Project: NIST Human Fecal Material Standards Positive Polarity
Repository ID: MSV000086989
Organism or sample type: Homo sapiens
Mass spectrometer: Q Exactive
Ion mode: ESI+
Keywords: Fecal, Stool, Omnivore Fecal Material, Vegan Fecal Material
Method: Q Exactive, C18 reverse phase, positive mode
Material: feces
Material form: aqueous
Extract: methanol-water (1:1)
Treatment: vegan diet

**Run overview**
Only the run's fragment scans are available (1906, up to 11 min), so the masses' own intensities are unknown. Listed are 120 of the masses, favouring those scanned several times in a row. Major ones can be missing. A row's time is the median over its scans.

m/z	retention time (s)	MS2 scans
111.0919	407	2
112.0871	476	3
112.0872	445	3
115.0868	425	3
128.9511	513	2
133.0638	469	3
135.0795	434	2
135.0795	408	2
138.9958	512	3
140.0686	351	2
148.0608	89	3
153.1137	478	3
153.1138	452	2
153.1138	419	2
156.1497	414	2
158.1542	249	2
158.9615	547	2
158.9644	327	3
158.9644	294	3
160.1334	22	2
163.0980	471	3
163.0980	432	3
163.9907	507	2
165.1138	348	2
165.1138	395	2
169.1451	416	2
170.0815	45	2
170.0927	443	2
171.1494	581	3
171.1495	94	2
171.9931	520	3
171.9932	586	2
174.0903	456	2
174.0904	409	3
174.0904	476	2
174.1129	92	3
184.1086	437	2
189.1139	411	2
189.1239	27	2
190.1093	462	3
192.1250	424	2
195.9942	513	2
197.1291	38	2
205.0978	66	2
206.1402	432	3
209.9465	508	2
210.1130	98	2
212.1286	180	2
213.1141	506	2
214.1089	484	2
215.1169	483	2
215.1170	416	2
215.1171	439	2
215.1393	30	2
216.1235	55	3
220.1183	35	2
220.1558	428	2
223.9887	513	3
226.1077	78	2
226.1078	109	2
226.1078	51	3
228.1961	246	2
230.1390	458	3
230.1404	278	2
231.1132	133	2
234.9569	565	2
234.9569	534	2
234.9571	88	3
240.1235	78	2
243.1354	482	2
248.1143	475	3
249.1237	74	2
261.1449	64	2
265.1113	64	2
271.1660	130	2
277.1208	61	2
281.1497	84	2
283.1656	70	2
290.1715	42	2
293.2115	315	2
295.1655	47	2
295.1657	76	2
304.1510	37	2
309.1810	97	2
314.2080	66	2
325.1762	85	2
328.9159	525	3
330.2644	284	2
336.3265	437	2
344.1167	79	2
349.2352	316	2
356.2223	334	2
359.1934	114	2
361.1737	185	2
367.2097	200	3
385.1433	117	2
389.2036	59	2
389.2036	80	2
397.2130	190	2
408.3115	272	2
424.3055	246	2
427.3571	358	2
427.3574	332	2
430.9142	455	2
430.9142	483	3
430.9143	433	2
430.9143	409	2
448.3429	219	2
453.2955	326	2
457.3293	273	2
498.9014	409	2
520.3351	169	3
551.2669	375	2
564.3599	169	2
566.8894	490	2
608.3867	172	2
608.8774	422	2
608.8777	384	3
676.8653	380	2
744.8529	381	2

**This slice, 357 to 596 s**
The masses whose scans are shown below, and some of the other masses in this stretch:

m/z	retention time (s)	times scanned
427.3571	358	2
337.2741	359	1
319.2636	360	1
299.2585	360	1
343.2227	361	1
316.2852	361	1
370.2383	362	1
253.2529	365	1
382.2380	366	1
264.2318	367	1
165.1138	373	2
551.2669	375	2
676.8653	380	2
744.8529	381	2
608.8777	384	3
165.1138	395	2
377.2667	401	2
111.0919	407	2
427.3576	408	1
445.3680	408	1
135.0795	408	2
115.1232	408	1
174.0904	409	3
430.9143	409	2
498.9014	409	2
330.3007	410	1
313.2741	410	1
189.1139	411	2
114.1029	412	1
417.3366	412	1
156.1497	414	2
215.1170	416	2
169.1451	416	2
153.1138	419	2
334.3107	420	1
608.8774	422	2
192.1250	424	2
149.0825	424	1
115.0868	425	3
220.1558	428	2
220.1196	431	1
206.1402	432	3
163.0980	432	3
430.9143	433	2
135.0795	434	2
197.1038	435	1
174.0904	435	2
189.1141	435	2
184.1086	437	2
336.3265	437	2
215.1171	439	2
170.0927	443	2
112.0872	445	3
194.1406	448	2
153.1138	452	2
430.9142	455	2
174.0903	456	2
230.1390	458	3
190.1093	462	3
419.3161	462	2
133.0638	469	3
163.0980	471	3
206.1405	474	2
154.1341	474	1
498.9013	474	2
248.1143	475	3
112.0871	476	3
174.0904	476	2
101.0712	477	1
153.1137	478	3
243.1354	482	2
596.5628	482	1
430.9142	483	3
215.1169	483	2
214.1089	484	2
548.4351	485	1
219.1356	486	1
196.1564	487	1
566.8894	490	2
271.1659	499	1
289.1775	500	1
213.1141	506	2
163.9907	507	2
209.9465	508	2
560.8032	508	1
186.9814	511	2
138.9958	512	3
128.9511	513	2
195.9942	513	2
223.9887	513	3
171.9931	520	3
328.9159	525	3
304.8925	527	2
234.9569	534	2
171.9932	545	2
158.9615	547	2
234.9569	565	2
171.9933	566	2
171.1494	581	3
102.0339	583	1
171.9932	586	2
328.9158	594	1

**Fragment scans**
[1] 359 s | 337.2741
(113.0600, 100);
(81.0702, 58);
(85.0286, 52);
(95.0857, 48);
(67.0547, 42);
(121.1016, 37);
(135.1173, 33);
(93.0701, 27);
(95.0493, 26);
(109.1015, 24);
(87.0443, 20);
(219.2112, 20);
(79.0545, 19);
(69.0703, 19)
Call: Composition C21H37O3+; not identified further.
Peak assignments: 219.2112: C16H27+ (loss of C5H10O3); 135.1173: C10H15+; 121.1016: C9H13+; 113.0600: C6H9O2+; 109.1015: C8H13+; 95.0857: C7H11+; 95.0493: C6H7O+; 93.0701: C7H9+; 87.0443: C4H7O2+; 85.0286: C4H5O2+; 81.0702: C6H9+; 79.0545: C6H7+; 69.0703: C5H9+; 67.0547: C5H7+

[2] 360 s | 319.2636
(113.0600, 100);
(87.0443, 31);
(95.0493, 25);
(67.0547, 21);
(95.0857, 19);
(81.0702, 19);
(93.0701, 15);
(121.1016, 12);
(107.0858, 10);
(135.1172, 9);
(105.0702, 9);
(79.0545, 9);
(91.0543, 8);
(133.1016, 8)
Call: Composition C21H35O2+; not identified further.
Peak assignments: 135.1172: C10H15+ (loss of C11H20O2); 133.1016: C10H13+ (loss of C11H22O2); 121.1016: C9H13+ (loss of C12H22O2); 113.0600: C6H9O2+; 107.0858: C8H11+; 105.0702: C8H9+; 95.0857: C7H11+; 95.0493: C6H7O+; 93.0701: C7H9+; 91.0543: C7H7+; 87.0443: C4H7O2+; 81.0702: C6H9+; 79.0545: C6H7+; 67.0547: C5H7+

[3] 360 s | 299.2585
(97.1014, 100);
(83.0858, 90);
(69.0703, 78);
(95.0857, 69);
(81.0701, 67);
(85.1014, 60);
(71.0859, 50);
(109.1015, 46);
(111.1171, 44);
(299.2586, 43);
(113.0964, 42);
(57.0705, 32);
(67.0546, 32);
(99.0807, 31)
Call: Composition C18H35O3+; not identified further.
Peak assignments: 299.2586: C18H35O3+ precursor; 113.0964: C7H13O+ (loss of C11H22O2); 111.1171: C8H15+ (loss of C10H20O3); 109.1015: C8H13+ (loss of C10H22O3); 99.0807: C6H11O+; 97.1014: C7H13+; 95.0857: C7H11+; 85.1014: C6H13+; 83.0858: C6H11+; 81.0701: C6H9+; 71.0859: C5H11+; 69.0703: C5H9+; 67.0546: C5H7+; 57.0705: C4H9+

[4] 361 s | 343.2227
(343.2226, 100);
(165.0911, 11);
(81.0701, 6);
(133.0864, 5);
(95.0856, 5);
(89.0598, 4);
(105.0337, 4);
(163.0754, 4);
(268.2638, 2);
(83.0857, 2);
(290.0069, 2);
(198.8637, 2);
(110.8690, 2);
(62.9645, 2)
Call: Small ions: 133.0864 C6H13O3+, 95.0856 C7H11+, 89.0598 C4H9O2+, 83.0857 C6H11+, 81.0701 C6H9+. Possible markers: 133.0864 (polyethylene glycol unit), 89.0598 (polyethylene glycol unit).

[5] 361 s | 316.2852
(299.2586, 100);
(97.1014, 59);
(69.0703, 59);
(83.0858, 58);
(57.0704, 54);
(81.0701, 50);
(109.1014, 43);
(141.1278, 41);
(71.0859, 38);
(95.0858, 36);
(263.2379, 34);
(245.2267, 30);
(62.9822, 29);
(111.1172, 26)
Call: Composition C18H38NO3+; not identified further. Class: Fatty Acyls.
Peak assignments: 299.2586: C18H35O3+ (loss of NH3); 263.2379: C18H31O+ (loss of 2 H2O + NH3); 245.2267: C18H29+; 141.1278: C9H17O+ (loss of C9H21NO2); 111.1172: C8H15+; 109.1014: C8H13+; 97.1014: C7H13+; 95.0858: C7H11+; 83.0858: C6H11+; 81.0701: C6H9+; 71.0859: C5H11+; 69.0703: C5H9+; 57.0704: C4H9+

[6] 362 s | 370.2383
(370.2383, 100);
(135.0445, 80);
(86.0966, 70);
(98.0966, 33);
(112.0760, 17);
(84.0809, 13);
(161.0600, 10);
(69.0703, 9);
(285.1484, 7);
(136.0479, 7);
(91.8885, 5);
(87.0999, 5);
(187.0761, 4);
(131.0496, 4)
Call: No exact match. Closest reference: piperettine, O=C(CCCCC=Cc1ccc2c(c1)OCO2)N1CCCCC1 ([M+H]+ 316.1907), shifted by +54.0470 (+C4H6). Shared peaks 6, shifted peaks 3. Likely C23H31NO3, observed as [M+H]+. The link is tentative.
Peak assignments: 370.2383: C23H32NO3+ precursor; 285.1484: C18H21O3+ (loss of C5H11N); 187.0761: C12H11O2+ (loss of C11H21NO); 135.0445: C8H7O2+; 112.0760: C6H10NO+; 98.0966: C6H12N+; 86.0966: C5H12N+; 84.0809: C5H10N+

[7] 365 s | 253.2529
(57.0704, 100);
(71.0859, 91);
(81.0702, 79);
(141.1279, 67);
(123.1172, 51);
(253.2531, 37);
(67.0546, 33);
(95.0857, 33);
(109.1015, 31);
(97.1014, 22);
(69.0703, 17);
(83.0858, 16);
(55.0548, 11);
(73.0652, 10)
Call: Composition C17H33O+; not identified further. Class: Fatty Acyls.
Peak assignments: 253.2531: C17H33O+ precursor; 141.1279: C9H17O+ (loss of C8H16); 123.1172: C9H15+ (loss of C8H18O); 109.1015: C8H13+ (loss of C9H20O); 97.1014: C7H13+ (loss of C10H20O); 95.0857: C7H11+ (loss of C10H22O); 83.0858: C6H11+ (loss of C11H22O); 81.0702: C6H9+ (loss of C11H24O); 73.0652: C4H9O+ (loss of C13H24); 71.0859: C5H11+ (loss of C12H22O); 69.0703: C5H9+ (loss of C12H24O); 67.0546: C5H7+ (loss of C12H26O); 57.0704: C4H9+ (loss of C13H24O); 55.0548: C4H7+ (loss of C13H26O)

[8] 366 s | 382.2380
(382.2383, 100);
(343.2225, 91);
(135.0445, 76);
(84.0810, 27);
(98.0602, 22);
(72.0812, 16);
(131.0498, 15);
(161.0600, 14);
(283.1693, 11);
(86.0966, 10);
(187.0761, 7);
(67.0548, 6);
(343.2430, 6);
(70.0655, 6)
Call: Composition C24H32NO3+; not identified further. Class: Benzodioxoles.
Peak assignments: 382.2383: C24H32NO3+ precursor; 283.1693: C19H23O2+ (loss of C5H9NO); 187.0761: C12H11O2+ (loss of C12H21NO); 161.0600: C10H9O2+; 135.0445: C8H7O2+; 131.0498: C9H7O+; 98.0602: C5H8NO+; 86.0966: C5H12N+; 84.0810: C5H10N+; 72.0812: C4H10N+; 70.0655: C4H8N+; 67.0548: C5H7+

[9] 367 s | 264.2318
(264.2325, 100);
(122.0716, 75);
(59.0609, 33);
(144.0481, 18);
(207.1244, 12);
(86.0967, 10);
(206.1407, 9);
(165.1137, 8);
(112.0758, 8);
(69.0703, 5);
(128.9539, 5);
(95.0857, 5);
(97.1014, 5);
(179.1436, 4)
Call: Small ions: 112.0758 C6H10NO+, 97.1014 C7H13+, 95.0857 C7H11+, 86.0967 C5H12N+, 69.0703 C5H9+, 59.0609 C2H7N2+.

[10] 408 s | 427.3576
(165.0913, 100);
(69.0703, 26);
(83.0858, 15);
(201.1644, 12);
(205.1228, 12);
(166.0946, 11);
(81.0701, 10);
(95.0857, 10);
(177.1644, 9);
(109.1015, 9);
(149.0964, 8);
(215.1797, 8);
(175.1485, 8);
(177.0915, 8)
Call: Composition C29H47O2+; not identified further. Class: Prenol lipids.
Peak assignments: 215.1797: C16H23+; 205.1228: C13H17O2+; 201.1644: C15H21+; 177.1644: C13H21+; 177.0915: C11H13O2+; 175.1485: C13H19+; 165.0913: C10H13O2+; 149.0964: C10H13O+; 109.1015: C8H13+; 95.0857: C7H11+; 83.0858: C6H11+; 81.0701: C6H9+; 69.0703: C5H9+

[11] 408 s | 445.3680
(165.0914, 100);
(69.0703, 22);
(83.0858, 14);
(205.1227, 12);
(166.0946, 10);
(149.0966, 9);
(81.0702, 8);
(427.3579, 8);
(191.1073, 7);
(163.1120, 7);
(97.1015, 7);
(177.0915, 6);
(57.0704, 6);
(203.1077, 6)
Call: Composition C29H49O3+; not identified further. Class: Prenol lipids.
Peak assignments: 427.3579: C29H47O2+ (loss of H2O); 205.1227: C13H17O2+; 203.1077: C13H15O2+; 191.1073: C12H15O2+; 177.0915: C11H13O2+; 165.0914: C10H13O2+; 163.1120: C11H15O+; 149.0966: C10H13O+; 97.1015: C7H13+; 83.0858: C6H11+; 81.0702: C6H9+; 69.0703: C5H9+; 57.0704: C4H9+

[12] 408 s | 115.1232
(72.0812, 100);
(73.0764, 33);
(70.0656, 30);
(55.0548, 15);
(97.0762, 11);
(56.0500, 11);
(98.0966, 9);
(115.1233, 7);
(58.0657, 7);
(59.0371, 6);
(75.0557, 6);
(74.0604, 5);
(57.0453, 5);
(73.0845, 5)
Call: Likely formula C6H14N2 ([M+H]+, ion C6H15N2+).
Peak assignments: 115.1233: C6H15N2+ precursor; 98.0966: C6H12N+ (loss of NH3); 73.0764: C3H9N2+ (loss of C3H6); 72.0812: C4H10N+ (loss of C2H5N); 70.0656: C4H8N+ (loss of C2H7N); 58.0657: C3H8N+ (loss of C3H7N); 57.0453: C2H5N2+ (loss of C4H10); 56.0500: C3H6N+ (loss of C3H9N); 55.0548: C4H7+ (loss of C2H8N2)

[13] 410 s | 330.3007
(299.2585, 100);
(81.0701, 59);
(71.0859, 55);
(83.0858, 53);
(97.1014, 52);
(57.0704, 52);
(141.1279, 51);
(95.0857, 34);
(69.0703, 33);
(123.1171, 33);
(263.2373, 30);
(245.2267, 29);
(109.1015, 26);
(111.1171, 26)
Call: Composition C19H40NO3+; not identified further.
Peak assignments: 299.2585: C18H35O3+ (loss of CH5N); 263.2373: C18H31O+; 245.2267: C18H29+; 141.1279: C9H17O+ (loss of C10H23NO2); 123.1171: C9H15+; 111.1171: C8H15+; 109.1015: C8H13+; 97.1014: C7H13+; 95.0857: C7H11+; 83.0858: C6H11+; 81.0701: C6H9+; 71.0859: C5H11+; 69.0703: C5H9+; 57.0704: C4H9+

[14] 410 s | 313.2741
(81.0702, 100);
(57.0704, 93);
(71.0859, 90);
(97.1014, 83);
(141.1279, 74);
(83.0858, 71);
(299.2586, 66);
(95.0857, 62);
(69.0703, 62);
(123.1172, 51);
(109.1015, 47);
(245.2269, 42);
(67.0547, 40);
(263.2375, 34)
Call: Composition C19H37O3+; not identified further. Class: Fatty Acyls.
Peak assignments: 299.2586: C18H35O3+ (loss of CH2); 263.2375: C18H31O+; 245.2269: C18H29+; 141.1279: C9H17O+ (loss of C10H20O2); 123.1172: C9H15+ (loss of C10H22O3); 109.1015: C8H13+; 97.1014: C7H13+; 95.0857: C7H11+; 83.0858: C6H11+; 81.0702: C6H9+; 71.0859: C5H11+; 69.0703: C5H9+; 67.0547: C5H7+; 57.0704: C4H9+

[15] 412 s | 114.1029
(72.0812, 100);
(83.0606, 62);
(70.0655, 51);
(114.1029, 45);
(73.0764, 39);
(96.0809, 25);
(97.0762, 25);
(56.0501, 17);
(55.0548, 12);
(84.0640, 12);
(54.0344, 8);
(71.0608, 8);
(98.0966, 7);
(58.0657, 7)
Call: Composition C5H12N3+; not identified further.
Peak assignments: 114.1029: C5H12N3+ precursor; 97.0762: C5H9N2+ (loss of NH3); 83.0606: C4H7N2+ (loss of CH5N); 73.0764: C3H9N2+ (loss of C2H3N); 72.0812: C4H10N+ (loss of CH2N2); 71.0608: C3H7N2+ (loss of C2H5N); 70.0655: C4H8N+ (loss of CH4N2); 58.0657: C3H8N+ (loss of C2H4N2); 56.0501: C3H6N+ (loss of C2H6N2); 55.0548: C4H7+ (loss of CH5N3); 54.0344: C3H4N+ (loss of C2H8N2)

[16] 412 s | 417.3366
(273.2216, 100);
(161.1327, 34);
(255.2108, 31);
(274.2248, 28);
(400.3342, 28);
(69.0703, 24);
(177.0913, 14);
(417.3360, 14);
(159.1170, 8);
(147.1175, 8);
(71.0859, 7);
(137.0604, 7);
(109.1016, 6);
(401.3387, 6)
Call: Formula C27H44O3, ion [M+H]+. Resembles Tigogenin (CC1CCC2(OC1)OC1CC3C4CCC5CC(O)CCC5(C)C4CCC3(C)C1C2C) but not peak for peak; possibly an isomer. Class: Prenol lipids.
Peak assignments: 417.3360: C27H45O3+ precursor; 273.2216: C19H29O+ (loss of C8H16O2); 255.2108: C19H27+ (loss of C8H18O3); 161.1327: C12H17+; 159.1170: C12H15+; 147.1175: C11H15+; 109.1016: C8H13+; 69.0703: C5H9+

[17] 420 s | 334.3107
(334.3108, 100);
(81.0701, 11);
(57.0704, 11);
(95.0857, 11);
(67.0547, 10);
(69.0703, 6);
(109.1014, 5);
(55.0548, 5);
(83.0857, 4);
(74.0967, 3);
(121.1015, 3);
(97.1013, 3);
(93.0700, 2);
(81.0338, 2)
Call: Composition C22H40NO+; not identified further. Class: Fatty Acyls.
Peak assignments: 334.3108: C22H40NO+ precursor; 121.1015: C9H13+; 109.1014: C8H13+; 97.1013: C7H13+; 95.0857: C7H11+; 93.0700: C7H9+; 83.0857: C6H11+; 81.0701: C6H9+; 81.0338: C5H5O+; 74.0967: C4H12N+; 69.0703: C5H9+; 67.0547: C5H7+; 57.0704: C4H9+; 55.0548: C4H7+

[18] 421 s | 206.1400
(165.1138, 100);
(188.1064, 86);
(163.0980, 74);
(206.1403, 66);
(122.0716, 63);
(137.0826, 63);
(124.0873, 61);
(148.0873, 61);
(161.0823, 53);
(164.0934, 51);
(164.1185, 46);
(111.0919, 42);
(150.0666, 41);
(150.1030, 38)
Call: Composition C10H16N5+; not identified further. Another ion of the same compound would help confirm this.
Peak assignments: 206.1403: C10H16N5+ precursor; 188.1064: C10H12N4+•; 165.1138: C8H13N4+ (loss of C2H3N); 164.1185: C9H14N3+ (loss of CH2N2); 164.0934: C7H10N5+ (loss of C3H6); 163.0980: C8H11N4+ (loss of C2H5N); 161.0823: C8H9N4+ (loss of C2H7N); 150.1030: C8H12N3+ (loss of C2H4N2); 148.0873: C8H10N3+ (loss of C2H6N2); 137.0826: C6H9N4+ (loss of C4H7N); 124.0873: C6H10N3+ (loss of C4H6N2); 122.0716: C6H8N3+ (loss of C4H8N2); 111.0919: C6H11N2+ (loss of C4H5N3)

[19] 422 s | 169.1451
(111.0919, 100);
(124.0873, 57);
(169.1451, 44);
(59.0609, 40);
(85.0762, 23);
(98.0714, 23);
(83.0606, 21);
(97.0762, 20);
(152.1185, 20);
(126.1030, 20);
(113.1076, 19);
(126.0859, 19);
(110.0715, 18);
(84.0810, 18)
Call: Composition C8H17N4+; not identified further.
Peak assignments: 169.1451: C8H17N4+ precursor; 152.1185: C8H14N3+ (loss of NH3); 126.1030: C6H12N3+ (loss of C2H5N); 124.0873: C6H10N3+ (loss of C2H7N); 113.1076: C6H13N2+ (loss of C2H4N2); 111.0919: C6H11N2+ (loss of C2H6N2); 110.0715: C5H8N3+ (loss of C3H9N); 98.0714: C4H8N3+ (loss of C4H9N); 97.0762: C5H9N2+ (loss of C3H8N2); 85.0762: C4H9N2+ (loss of C4H8N2); 84.0810: C5H10N+ (loss of C3H7N3); 83.0606: C4H7N2+ (loss of C4H10N2); 59.0609: C2H7N2+ (loss of C6H10N2)

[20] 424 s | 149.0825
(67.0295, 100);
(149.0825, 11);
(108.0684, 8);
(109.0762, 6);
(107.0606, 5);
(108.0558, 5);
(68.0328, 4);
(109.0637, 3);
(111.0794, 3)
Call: Composition C7H9N4+; not identified further.
Peak assignments: 149.0825: C7H9N4+ precursor; 109.0762: C6H9N2+ (loss of CN2); 108.0558: C5H6N3+ (loss of C2H3N); 107.0606: C6H7N2+ (loss of CH2N2); 67.0295: C3H3N2+ (loss of C4H6N2)

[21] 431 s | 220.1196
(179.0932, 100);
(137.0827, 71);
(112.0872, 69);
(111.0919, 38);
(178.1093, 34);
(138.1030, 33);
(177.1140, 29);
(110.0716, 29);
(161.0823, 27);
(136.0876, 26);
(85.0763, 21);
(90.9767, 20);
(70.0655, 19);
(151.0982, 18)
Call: Tentative composition C10H14N5O+.
Peak assignments: 179.0932: C8H11N4O+ (loss of C2H3N); 178.1093: C8H12N5+ (loss of C2H2O); 161.0823: C8H9N4+ (loss of C2H5NO); 151.0982: C7H11N4+ (loss of C3H3NO); 138.1030: C7H12N3+ (loss of C3H2N2O); 137.0827: C6H9N4+ (loss of C4H5NO); 136.0876: C7H10N3+ (loss of C3H4N2O); 112.0872: C5H10N3+ (loss of C5H4N2O); 111.0919: C6H11N2+ (loss of C4H3N3O); 110.0716: C5H8N3+ (loss of C5H6N2O); 85.0763: C4H9N2+ (loss of C6H5N3O); 70.0655: C4H8N+ (loss of C6H6N4O)

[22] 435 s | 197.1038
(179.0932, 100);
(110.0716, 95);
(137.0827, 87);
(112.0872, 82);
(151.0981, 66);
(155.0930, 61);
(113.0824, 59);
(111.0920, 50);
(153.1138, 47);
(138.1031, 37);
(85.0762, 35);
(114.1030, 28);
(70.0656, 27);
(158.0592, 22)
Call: Tentative composition C8H13N4O2+.
Peak assignments: 179.0932: C8H11N4O+ (loss of H2O); 155.0930: C6H11N4O+ (loss of C2H2O); 153.1138: C7H13N4+ (loss of CO2); 151.0981: C7H11N4+ (loss of CH2O2); 138.1031: C7H12N3+ (loss of CHNO2); 137.0827: C6H9N4+ (loss of C2H4O2); 114.1030: C5H12N3+ (loss of C3HNO2); 113.0824: C4H9N4+ (loss of C4H4O2); 112.0872: C5H10N3+ (loss of C3H3NO2); 111.0920: C6H11N2+ (loss of C2H2N2O2); 110.0716: C5H8N3+ (loss of C3H5NO2); 85.0762: C4H9N2+ (loss of C4H4N2O2); 70.0656: C4H8N+ (loss of C4H5N3O2)

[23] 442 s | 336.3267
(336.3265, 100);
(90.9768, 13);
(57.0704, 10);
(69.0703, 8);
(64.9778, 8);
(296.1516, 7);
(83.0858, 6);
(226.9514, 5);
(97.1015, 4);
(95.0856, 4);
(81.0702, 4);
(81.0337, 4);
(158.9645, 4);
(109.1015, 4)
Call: Tentative composition C22H42NO+. A better scan would help confirm this.
Peak assignments: 336.3265: C22H42NO+ precursor; 109.1015: C8H13+; 97.1015: C7H13+; 95.0856: C7H11+; 83.0858: C6H11+; 81.0702: C6H9+; 81.0337: C5H5O+; 69.0703: C5H9+; 57.0704: C4H9+

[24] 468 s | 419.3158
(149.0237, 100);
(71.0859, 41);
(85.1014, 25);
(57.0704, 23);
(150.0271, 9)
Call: C26H43O4+ fits the precursor's mass; [M+H]+ of C26H42O4. Structure not assigned.
Peak assignments: 149.0237: C8H5O3+; 85.1014: C6H13+; 71.0859: C5H11+; 57.0704: C4H9+

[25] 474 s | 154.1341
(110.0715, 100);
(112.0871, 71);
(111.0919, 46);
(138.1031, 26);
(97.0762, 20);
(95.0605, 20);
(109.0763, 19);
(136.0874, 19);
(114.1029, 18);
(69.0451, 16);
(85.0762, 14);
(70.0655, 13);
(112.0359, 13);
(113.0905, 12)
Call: Likely formula C8H15N3 ([M+H]+, ion C8H16N3+).
Peak assignments: 138.1031: C7H12N3+ (loss of CH4); 114.1029: C5H12N3+ (loss of C3H4); 112.0871: C5H10N3+ (loss of C3H6); 111.0919: C6H11N2+ (loss of C2H5N); 110.0715: C5H8N3+ (loss of C3H8); 109.0763: C6H9N2+ (loss of C2H7N); 97.0762: C5H9N2+ (loss of C3H7N); 95.0605: C5H7N2+ (loss of C3H9N); 85.0762: C4H9N2+ (loss of C4H7N); 70.0655: C4H8N+ (loss of C4H8N2); 69.0451: C3H5N2+ (loss of C5H11N)

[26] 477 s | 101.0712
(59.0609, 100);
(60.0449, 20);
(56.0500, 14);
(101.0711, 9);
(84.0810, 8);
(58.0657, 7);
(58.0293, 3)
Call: Likely formula C4H8N2O ([M+H]+, ion C4H9N2O+).
Peak assignments: 101.0711: C4H9N2O+ precursor; 60.0449: C2H6NO+ (loss of C2H3N); 59.0609: C2H7N2+ (loss of C2H2O); 58.0657: C3H8N+ (loss of HNCO); 56.0500: C3H6N+ (loss of CH3NO)

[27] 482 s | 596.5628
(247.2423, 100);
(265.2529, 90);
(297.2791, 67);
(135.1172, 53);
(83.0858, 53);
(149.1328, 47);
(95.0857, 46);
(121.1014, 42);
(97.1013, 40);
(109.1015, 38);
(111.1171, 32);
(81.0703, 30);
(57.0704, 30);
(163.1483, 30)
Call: Likely formula C37H70O4 ([M+NH4]+, ion C37H74NO4+). Class: Fatty Acyls.
Peak assignments: 297.2791: C19H37O2+; 265.2529: C18H33O+; 247.2423: C18H31+; 163.1483: C12H19+; 149.1328: C11H17+; 135.1172: C10H15+; 121.1014: C9H13+; 111.1171: C8H15+; 109.1015: C8H13+; 97.1013: C7H13+; 95.0857: C7H11+; 83.0858: C6H11+; 81.0703: C6H9+; 57.0704: C4H9+

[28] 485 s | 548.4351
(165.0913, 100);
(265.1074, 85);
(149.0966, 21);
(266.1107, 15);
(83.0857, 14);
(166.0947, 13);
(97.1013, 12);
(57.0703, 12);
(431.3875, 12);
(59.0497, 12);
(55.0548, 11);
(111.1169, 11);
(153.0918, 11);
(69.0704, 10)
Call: Tentative formulas, best first: C30H62NO5S+, score 0.71. Under C30H62NO5S+: assigned ions: 165.0913 C10H13O2+, 153.0918 C9H13O2+, 149.0966 C10H13O+, 111.1169 C8H15+, 97.1013 C7H13+, 83.0857 C6H11+, 69.0704 C5H9+, 59.0497 C3H7O+, 57.0703 C4H9+, 55.0548 C4H7+.

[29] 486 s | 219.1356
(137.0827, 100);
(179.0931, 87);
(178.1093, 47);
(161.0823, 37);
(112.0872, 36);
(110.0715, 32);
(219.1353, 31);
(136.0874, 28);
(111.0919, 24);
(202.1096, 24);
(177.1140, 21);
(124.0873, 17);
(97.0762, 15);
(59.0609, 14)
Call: Composition C10H15N6+; not identified further.
Peak assignments: 219.1353: C10H15N6+ precursor; 202.1096: C10H12N5+ (loss of NH3); 178.1093: C8H12N5+ (loss of C2H3N); 161.0823: C8H9N4+ (loss of C2H6N2); 137.0827: C6H9N4+ (loss of C4H6N2); 136.0874: C7H10N3+ (loss of C3H5N3); 124.0873: C6H10N3+ (loss of C4H5N3); 112.0872: C5H10N3+ (loss of C5H5N3); 111.0919: C6H11N2+ (loss of C4H4N4); 110.0715: C5H8N3+ (loss of C5H7N3); 97.0762: C5H9N2+ (loss of C5H6N4); 59.0609: C2H7N2+ (loss of C8H8N4)

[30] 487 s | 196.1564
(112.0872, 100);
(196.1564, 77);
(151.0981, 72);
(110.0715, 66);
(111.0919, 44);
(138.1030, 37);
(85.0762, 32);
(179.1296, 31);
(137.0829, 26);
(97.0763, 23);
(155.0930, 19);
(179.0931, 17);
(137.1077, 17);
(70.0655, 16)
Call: Tentative composition C9H18N5+.
Peak assignments: 196.1564: C9H18N5+ precursor; 179.1296: C9H15N4+ (loss of NH3); 151.0981: C7H11N4+ (loss of C2H7N); 138.1030: C7H12N3+ (loss of C2H6N2); 137.1077: C8H13N2+ (loss of CH5N3); 137.0829: C6H9N4+ (loss of C3H9N); 112.0872: C5H10N3+ (loss of C4H8N2); 111.0919: C6H11N2+ (loss of C3H7N3); 110.0715: C5H8N3+ (loss of C4H10N2); 97.0763: C5H9N2+ (loss of C4H9N3); 85.0762: C4H9N2+ (loss of C5H9N3); 70.0655: C4H8N+ (loss of C5H10N4)

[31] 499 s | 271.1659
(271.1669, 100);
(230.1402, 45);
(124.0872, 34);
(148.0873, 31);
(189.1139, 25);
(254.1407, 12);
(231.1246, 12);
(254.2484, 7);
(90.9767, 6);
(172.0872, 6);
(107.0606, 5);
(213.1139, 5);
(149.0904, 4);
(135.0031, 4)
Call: Tentative composition C14H19N6+. Another ion of the same compound would help confirm this.
Peak assignments: 271.1669: C14H19N6+ precursor; 254.1407: C14H16N5+ (loss of NH3); 230.1402: C12H16N5+ (loss of C2H3N); 213.1139: C12H13N4+ (loss of C2H6N2); 189.1139: C10H13N4+ (loss of C4H6N2); 172.0872: C10H10N3+ (loss of C4H9N3); 148.0873: C8H10N3+ (loss of C6H9N3); 124.0872: C6H10N3+ (loss of C8H9N3); 107.0606: C6H7N2+ (loss of C8H12N4)

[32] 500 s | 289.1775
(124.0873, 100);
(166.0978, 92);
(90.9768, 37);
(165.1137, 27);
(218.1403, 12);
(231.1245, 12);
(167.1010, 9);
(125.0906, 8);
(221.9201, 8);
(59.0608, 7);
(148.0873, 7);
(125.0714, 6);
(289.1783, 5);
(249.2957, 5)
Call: Small ions: 166.0978 C8H12N3O+, 165.1137 C8H13N4+, 148.0873 C8H10N3+, 125.0714 C6H9N2O+, 124.0873 C6H10N3+, 59.0608 C2H7N2+.

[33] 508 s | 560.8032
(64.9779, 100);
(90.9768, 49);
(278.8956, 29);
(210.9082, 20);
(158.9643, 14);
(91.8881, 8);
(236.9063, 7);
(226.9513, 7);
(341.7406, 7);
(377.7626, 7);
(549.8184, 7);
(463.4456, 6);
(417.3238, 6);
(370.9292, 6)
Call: Likely inorganic or metal-containing ion.

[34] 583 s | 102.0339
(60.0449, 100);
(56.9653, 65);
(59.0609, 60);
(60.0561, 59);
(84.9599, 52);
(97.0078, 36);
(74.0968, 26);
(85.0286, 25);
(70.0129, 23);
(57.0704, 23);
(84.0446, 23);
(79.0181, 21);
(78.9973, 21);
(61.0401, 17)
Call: Unknown.

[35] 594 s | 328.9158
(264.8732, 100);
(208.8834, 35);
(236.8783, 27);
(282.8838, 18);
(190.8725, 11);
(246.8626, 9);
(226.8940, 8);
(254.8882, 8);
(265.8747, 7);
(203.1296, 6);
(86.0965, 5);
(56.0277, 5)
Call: Likely inorganic or metal-containing ion.

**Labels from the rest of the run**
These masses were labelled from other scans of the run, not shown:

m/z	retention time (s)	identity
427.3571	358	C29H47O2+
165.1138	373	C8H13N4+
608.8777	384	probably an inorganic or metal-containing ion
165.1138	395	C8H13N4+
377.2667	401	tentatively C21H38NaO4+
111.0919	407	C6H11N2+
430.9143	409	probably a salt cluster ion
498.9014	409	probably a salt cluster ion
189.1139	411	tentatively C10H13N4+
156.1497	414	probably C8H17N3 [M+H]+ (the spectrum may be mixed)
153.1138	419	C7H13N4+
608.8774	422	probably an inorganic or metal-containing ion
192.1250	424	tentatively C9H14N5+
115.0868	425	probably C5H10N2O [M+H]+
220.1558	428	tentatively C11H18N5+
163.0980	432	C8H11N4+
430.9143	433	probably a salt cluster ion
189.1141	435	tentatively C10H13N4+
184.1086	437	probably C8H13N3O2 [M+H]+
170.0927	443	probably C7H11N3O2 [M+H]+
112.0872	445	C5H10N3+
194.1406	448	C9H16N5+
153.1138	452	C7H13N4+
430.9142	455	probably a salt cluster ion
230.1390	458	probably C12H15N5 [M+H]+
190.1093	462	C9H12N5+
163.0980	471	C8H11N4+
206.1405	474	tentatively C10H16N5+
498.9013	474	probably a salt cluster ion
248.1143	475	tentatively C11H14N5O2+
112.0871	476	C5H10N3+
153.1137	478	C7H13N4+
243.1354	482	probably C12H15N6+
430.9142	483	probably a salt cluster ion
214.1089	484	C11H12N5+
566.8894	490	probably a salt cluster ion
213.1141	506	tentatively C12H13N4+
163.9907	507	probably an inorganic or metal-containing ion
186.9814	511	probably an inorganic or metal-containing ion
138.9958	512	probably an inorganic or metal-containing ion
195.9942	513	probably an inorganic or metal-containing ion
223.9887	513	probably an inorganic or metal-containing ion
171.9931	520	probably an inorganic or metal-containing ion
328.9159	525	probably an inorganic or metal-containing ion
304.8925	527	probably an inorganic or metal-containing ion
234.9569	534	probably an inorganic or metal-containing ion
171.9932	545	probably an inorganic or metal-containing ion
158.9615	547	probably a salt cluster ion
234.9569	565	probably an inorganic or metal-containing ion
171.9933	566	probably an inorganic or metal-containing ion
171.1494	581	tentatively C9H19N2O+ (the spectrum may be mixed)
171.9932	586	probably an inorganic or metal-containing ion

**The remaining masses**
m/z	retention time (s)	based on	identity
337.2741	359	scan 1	C21H37O3+
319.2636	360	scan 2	C21H35O2+
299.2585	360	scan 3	C18H35O3+
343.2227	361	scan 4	unknown
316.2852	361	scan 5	C18H38NO3+
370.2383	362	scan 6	probably C23H31NO3 [M+H]+
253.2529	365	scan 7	C17H33O+
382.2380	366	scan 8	C24H32NO3+
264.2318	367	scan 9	unknown
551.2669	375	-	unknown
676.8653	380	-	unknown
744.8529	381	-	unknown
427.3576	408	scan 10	C29H47O2+
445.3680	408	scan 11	C29H49O3+
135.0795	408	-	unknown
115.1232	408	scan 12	probably C6H14N2 [M+H]+
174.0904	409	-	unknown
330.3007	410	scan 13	C19H40NO3+
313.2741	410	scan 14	C19H37O3+
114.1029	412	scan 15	C5H12N3+
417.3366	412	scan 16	tentatively Tigogenin or an isomer, C27H44O3 [M+H]+
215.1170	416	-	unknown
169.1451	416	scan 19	C8H17N4+
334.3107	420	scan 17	C22H40NO+
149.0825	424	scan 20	C7H9N4+
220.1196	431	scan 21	tentatively C10H14N5O+
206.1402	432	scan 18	probably C10H16N5+
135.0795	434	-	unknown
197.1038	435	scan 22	tentatively C8H13N4O2+
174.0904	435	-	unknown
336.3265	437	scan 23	tentatively C22H42NO+
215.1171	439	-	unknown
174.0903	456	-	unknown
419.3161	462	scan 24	probably C26H42O4 [M+H]+
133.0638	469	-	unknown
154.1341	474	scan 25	probably C8H15N3 [M+H]+
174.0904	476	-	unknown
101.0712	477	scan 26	probably C4H8N2O [M+H]+
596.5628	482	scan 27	probably C37H70O4 [M+NH4]+
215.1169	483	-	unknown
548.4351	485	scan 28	unknown
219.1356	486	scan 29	C10H15N6+
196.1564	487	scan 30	tentatively C9H18N5+
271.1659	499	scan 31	tentatively C14H19N6+
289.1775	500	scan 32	unknown
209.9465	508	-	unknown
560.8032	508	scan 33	probably an inorganic or metal-containing ion
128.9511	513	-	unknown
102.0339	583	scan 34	unknown
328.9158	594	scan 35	probably an inorganic or metal-containing ion